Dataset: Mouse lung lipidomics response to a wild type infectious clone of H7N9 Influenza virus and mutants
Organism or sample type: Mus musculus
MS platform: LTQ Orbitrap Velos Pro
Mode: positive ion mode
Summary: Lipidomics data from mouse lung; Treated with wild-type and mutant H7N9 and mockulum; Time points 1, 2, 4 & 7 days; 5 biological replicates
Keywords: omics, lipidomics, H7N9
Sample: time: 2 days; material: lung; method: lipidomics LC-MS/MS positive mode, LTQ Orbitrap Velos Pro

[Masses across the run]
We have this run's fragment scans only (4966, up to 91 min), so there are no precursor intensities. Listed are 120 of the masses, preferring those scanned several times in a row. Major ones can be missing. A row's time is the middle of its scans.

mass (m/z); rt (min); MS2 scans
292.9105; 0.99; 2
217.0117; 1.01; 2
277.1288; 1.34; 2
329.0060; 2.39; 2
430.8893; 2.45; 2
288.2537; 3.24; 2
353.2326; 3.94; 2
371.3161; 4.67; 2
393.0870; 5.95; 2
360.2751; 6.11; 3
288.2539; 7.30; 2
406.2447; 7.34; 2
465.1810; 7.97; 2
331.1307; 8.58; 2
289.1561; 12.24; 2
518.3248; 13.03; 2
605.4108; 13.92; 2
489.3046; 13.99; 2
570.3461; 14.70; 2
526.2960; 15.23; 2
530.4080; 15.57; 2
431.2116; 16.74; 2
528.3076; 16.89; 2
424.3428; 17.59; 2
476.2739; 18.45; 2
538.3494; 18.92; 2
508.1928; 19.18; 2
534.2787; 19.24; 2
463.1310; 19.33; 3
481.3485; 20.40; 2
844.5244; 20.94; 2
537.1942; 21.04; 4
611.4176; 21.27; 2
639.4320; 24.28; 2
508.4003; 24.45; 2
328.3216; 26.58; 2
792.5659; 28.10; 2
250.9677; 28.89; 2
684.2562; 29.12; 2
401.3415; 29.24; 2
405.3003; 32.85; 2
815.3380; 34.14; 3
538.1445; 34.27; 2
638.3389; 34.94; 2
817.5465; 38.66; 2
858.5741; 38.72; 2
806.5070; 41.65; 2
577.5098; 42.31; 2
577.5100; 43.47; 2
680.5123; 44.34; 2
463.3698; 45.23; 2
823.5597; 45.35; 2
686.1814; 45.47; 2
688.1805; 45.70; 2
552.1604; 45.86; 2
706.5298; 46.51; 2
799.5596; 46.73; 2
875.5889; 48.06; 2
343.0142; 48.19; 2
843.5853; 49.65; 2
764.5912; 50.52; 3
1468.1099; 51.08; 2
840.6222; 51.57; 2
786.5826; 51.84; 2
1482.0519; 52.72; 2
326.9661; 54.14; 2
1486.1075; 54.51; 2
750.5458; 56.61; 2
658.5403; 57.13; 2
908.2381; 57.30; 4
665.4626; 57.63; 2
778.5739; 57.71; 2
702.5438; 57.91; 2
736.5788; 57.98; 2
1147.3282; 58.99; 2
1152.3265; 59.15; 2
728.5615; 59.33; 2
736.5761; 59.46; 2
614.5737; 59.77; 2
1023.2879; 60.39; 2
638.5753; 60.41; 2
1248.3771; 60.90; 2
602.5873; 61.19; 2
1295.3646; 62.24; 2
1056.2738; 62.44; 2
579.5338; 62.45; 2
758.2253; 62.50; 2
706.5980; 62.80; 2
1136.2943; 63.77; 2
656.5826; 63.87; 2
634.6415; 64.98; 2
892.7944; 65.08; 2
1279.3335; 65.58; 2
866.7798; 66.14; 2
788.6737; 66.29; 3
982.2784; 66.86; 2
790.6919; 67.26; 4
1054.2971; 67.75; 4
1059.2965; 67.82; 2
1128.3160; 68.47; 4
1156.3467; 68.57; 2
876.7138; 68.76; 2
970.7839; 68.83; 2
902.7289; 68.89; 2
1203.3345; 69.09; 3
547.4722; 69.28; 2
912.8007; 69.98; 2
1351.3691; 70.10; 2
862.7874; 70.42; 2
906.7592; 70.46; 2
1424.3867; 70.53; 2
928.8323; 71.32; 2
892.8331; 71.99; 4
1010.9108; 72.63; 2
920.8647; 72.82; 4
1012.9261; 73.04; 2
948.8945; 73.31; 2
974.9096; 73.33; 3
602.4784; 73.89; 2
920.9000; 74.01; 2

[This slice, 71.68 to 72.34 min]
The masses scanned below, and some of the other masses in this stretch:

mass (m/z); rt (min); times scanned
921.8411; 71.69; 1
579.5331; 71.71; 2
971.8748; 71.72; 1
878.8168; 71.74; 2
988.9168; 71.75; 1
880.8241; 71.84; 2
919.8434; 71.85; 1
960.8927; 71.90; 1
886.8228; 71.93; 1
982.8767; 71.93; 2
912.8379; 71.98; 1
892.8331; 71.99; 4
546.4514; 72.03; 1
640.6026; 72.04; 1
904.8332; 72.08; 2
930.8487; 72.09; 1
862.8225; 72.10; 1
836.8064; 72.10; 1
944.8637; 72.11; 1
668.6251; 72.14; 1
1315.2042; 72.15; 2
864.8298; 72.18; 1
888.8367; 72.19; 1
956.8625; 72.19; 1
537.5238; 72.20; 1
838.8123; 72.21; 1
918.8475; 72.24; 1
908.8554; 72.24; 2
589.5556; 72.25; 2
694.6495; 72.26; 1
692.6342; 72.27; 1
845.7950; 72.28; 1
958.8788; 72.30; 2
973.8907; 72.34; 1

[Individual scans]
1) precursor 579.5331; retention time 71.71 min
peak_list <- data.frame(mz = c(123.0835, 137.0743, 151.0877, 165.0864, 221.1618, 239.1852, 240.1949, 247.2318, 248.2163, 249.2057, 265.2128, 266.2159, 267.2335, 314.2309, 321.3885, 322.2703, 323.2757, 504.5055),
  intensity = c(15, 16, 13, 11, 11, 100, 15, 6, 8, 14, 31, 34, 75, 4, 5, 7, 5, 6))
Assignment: The ion is C37H71O4+. This scan alone may not settle the call.

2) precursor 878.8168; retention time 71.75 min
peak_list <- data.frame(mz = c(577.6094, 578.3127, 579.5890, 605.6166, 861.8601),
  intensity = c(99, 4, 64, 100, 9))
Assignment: The ion is C55H108NO6+. This scan alone may not settle the call.

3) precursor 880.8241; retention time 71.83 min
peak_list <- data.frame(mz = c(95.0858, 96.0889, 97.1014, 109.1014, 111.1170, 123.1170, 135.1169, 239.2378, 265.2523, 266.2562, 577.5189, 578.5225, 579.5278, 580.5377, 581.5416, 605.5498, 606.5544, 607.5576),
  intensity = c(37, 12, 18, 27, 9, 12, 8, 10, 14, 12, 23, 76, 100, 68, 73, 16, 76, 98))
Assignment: Best ion formula, uncertain: C55H108NO6+. What was isolated is the M+2 isotope of that ion.

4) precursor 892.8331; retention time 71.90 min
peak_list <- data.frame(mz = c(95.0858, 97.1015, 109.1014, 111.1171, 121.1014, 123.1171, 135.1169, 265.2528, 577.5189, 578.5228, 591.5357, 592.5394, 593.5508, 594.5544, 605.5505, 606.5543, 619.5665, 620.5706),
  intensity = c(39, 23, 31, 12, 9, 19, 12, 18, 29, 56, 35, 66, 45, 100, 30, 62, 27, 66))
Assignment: [M+NH4]+ of TG 53:1, C56H106O6 (rule-based lipid annotation).
Peak assignments:
- 95.0858: C7H11+
- 97.1015: C7H13+
- 109.1014: C8H13+
- 111.1171: C8H15+
- 121.1014: C9H13+
- 123.1171: C9H15+
- 135.1169: C10H15+
- 265.2528: C18H33O+
- 577.5189: C37H69O4+
- 591.5357: C38H71O4+
- 593.5508: C38H73O4+
- 605.5505: C39H73O4+
- 619.5665: C40H75O4+

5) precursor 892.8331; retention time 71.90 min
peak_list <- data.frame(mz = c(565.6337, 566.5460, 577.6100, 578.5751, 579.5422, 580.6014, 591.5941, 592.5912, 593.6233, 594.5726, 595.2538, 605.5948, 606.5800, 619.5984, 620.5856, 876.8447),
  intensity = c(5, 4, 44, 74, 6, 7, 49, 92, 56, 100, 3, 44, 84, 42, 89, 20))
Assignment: Best ion formula, uncertain: C56H110NO6+.

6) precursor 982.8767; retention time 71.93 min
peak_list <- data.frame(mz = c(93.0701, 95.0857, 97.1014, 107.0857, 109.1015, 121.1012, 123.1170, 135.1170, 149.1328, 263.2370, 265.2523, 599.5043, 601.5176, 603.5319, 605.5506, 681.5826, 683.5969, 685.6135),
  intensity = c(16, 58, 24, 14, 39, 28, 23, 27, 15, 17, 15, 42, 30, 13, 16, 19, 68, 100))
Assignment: Lipid: TG 60:5 (C63H112O6, [M+NH4]+). Sum composition; the individual chains are not resolved.
Peak assignments:
- 93.0701: C7H9+
- 95.0857: C7H11+
- 97.1014: C7H13+
- 107.0857: C8H11+
- 109.1015: C8H13+
- 121.1012: C9H13+
- 123.1170: C9H15+
- 135.1170: C10H15+
- 149.1328: C11H17+
- 263.2370: C18H31O+
- 265.2523: C18H33O+
- 599.5043: C39H67O4+
- 601.5176: C39H69O4+
- 605.5506: C39H73O4+
- 681.5826: C45H77O4+
- 683.5969: C45H79O4+
- 685.6135: C45H81O4+

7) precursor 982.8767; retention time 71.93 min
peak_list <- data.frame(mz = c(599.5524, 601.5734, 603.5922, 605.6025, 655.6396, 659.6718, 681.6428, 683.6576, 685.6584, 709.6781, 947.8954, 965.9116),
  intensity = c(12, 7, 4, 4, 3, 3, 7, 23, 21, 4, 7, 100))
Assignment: Best ion formula, uncertain: C63H116NO6+. Much of the strong signal is not assigned to this ion.

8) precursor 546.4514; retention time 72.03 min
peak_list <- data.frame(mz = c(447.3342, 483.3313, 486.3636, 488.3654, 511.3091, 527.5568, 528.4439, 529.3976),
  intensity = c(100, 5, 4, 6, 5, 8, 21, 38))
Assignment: Best ion formula, uncertain: C34H60NO4+. This scan alone may not settle the call. Estimated probability 0.76.
Peak assignments:
- 447.3342: C27H45NO4+•
- 528.4439: C34H58NO3+

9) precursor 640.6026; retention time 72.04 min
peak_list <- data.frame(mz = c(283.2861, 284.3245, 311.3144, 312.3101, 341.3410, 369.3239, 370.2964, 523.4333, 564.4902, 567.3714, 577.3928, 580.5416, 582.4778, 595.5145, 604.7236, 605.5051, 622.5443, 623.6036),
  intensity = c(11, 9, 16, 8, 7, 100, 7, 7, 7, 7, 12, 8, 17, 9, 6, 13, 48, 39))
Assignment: Best ion formula, uncertain: C43H78NO2+.

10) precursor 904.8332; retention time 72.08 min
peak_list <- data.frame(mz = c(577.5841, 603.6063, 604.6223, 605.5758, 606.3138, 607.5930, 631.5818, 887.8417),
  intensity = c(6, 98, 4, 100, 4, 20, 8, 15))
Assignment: Best ion formula, uncertain: C57H110NO6+. Estimated probability 0.76.
Peak assignments:
- 603.6063: C41H79O2+

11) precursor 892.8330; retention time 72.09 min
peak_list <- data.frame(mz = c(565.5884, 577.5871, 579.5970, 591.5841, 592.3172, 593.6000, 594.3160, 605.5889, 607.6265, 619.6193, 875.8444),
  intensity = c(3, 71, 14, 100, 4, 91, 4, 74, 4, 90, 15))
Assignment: The ion is C56H110NO6+. This scan alone may not settle the call.

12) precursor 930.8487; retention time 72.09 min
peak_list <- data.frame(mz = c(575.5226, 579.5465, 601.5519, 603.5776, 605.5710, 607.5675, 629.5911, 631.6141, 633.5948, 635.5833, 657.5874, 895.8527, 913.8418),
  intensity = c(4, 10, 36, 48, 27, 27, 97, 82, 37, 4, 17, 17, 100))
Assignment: Best ion formula, uncertain: C59H112NO6+.

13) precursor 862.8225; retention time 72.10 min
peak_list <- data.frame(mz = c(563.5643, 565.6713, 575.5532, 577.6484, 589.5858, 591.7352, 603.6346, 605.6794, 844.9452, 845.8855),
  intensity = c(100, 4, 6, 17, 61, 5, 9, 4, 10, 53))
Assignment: Best ion formula, uncertain: C55H108NO5+. This scan alone may not settle the call.

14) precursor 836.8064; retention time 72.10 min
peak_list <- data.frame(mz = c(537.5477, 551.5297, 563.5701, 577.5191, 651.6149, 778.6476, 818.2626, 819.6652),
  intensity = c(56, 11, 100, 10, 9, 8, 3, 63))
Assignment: Best ion formula, uncertain: C53H106NO5+. Much of the strong signal is not assigned to this ion.

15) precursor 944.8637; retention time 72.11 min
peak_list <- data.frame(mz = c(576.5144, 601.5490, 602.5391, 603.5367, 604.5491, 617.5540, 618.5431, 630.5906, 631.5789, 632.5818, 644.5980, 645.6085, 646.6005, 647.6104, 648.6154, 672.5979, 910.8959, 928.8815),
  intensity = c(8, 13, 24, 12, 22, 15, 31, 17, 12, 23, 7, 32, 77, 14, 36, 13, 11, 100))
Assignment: The ion is C60H114NO6+.

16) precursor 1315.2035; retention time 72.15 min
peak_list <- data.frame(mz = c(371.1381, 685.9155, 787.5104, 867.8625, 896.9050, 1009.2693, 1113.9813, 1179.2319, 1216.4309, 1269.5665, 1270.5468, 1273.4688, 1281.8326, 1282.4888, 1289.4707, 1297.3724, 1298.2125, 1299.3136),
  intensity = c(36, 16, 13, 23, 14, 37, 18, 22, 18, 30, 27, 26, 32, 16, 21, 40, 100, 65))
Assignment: Best ion formula, uncertain: C90H156NO4+. This ion alone may not settle the call. Much of the strong signal is not assigned to this ion.

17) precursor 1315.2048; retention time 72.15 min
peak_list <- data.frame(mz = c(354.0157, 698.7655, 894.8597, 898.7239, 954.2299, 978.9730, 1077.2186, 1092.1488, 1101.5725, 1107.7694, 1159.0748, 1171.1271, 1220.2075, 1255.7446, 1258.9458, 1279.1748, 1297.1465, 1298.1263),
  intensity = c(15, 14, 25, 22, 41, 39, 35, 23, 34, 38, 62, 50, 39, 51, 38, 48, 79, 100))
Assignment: Best ion formula, uncertain: C90H156NO4+. This ion alone may not settle the call.

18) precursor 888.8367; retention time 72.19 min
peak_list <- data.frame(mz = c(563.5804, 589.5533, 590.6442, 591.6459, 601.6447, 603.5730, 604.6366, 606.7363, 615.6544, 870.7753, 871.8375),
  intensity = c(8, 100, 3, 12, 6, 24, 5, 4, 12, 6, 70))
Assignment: Best ion formula, uncertain: C57H110NO5+.

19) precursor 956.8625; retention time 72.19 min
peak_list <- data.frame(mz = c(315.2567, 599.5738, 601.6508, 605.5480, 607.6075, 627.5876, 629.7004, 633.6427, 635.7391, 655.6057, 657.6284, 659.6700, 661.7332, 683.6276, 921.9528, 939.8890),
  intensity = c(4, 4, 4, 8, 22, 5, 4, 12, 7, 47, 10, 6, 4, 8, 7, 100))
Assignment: The ion is C61H114NO6+. This scan alone may not settle the call. Much of the strong signal is not assigned to this ion.

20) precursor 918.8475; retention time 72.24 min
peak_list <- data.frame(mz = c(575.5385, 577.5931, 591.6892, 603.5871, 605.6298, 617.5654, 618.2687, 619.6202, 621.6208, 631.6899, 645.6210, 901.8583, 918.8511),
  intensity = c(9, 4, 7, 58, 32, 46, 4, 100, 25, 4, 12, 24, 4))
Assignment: Best ion formula, uncertain: C58H112NO6+.

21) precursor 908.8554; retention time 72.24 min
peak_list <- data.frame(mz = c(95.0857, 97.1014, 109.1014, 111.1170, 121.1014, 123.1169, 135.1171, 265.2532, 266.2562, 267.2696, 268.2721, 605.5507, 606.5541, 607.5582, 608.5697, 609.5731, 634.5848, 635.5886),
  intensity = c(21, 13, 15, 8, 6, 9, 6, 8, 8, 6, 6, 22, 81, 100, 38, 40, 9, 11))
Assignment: Best ion formula, uncertain: C57H112NO6+. What was isolated is the M+2 isotope of that ion.

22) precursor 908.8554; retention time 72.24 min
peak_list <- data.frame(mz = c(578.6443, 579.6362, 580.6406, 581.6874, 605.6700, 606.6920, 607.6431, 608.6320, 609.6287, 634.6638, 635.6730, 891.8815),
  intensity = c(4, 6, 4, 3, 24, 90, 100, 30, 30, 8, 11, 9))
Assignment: The ion is C57H112NO6+. What was isolated is the M+2 isotope of that ion.

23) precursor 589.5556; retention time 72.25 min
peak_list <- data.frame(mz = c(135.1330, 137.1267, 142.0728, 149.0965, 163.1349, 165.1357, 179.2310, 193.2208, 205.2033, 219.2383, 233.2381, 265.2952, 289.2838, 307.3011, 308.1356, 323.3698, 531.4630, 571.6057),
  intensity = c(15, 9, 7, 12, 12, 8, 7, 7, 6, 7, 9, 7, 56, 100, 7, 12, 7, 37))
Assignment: Best ion formula, uncertain: C39H73O3+.

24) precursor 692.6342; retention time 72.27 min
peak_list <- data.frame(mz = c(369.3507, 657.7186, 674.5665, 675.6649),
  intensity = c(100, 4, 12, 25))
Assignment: CE 20:3, C47H78O2, [M+NH4]+; cholesteryl ester by its class-specific fragments.
Peak assignments:
- 369.3507: C27H45+

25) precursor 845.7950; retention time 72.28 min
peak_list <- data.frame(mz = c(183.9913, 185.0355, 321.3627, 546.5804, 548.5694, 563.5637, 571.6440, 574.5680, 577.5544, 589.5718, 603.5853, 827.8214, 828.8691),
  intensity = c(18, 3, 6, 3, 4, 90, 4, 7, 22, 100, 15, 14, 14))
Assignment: Best ion formula, uncertain: C55H105O5+. This ion alone may not settle the call.

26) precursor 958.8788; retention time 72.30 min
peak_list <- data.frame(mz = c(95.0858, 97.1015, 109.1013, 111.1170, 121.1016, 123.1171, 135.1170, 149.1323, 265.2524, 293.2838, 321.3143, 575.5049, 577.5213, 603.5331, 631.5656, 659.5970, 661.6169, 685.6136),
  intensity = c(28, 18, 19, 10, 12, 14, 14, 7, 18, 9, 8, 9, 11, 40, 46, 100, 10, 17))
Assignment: Level 3: TG 58:3 | C61H112O6 | [M+NH4]+.
Peak assignments:
- 95.0858: C7H11+
- 97.1015: C7H13+
- 109.1013: C8H13+
- 111.1170: C8H15+
- 121.1016: C9H13+
- 123.1171: C9H15+
- 135.1170: C10H15+
- 149.1323: C11H17+
- 265.2524: C18H33O+
- 293.2838: C20H37O+
- 575.5049: C37H67O4+
- 577.5213: C37H69O4+
- 603.5331: C39H71O4+
- 631.5656: C41H75O4+
- 659.5970: C43H79O4+
- 661.6169: C43H81O4+
- 685.6136: C45H81O4+

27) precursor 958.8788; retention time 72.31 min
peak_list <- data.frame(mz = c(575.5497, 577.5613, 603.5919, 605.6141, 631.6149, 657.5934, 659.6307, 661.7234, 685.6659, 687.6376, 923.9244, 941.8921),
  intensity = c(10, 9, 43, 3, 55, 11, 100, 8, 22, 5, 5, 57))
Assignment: The ion is C61H116NO6+. This scan alone may not settle the call.

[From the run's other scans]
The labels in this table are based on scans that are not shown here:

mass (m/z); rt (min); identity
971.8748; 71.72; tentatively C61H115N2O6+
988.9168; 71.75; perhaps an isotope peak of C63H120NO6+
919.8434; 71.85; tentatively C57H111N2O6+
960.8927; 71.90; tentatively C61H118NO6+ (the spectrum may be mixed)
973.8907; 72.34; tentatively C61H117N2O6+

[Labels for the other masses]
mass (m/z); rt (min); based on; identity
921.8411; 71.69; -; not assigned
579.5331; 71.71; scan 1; probably C37H71O4+
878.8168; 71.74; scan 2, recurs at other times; probably C55H108NO6+ (perhaps background, or a peak's tail)
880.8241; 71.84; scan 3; perhaps an isotope peak of C55H108NO6+
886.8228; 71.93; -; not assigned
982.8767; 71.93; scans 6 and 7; TG 60:5, C63H112O6 [M+NH4]+
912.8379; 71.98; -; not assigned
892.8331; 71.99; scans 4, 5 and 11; TG 53:1, C56H106O6 [M+NH4]+
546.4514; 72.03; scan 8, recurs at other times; tentatively C34H60NO4+ (perhaps background, or a peak's tail)
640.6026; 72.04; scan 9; tentatively C43H78NO2+
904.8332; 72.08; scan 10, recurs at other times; tentatively C57H110NO6+ (perhaps background, or a peak's tail)
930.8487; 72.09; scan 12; tentatively C59H112NO6+
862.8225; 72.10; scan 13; tentatively C55H108NO5+
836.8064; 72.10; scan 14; tentatively C53H106NO5+ (the spectrum may be mixed)
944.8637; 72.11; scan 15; probably C60H114NO6+
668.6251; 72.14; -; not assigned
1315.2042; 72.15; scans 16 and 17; tentatively C90H156NO4+ (the spectrum may be mixed)
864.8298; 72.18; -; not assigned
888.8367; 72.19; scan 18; tentatively C57H110NO5+
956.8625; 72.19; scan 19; probably C61H114NO6+ (the spectrum may be mixed)
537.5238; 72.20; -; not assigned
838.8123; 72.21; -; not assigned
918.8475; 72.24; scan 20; tentatively C58H112NO6+
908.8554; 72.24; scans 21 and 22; perhaps an isotope peak of C57H112NO6+
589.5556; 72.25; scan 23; tentatively C39H73O3+
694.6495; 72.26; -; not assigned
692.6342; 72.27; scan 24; CE 20:3, C47H78O2 [M+NH4]+
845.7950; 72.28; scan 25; tentatively C55H105O5+
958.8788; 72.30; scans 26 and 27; TG 58:3, C61H112O6 [M+NH4]+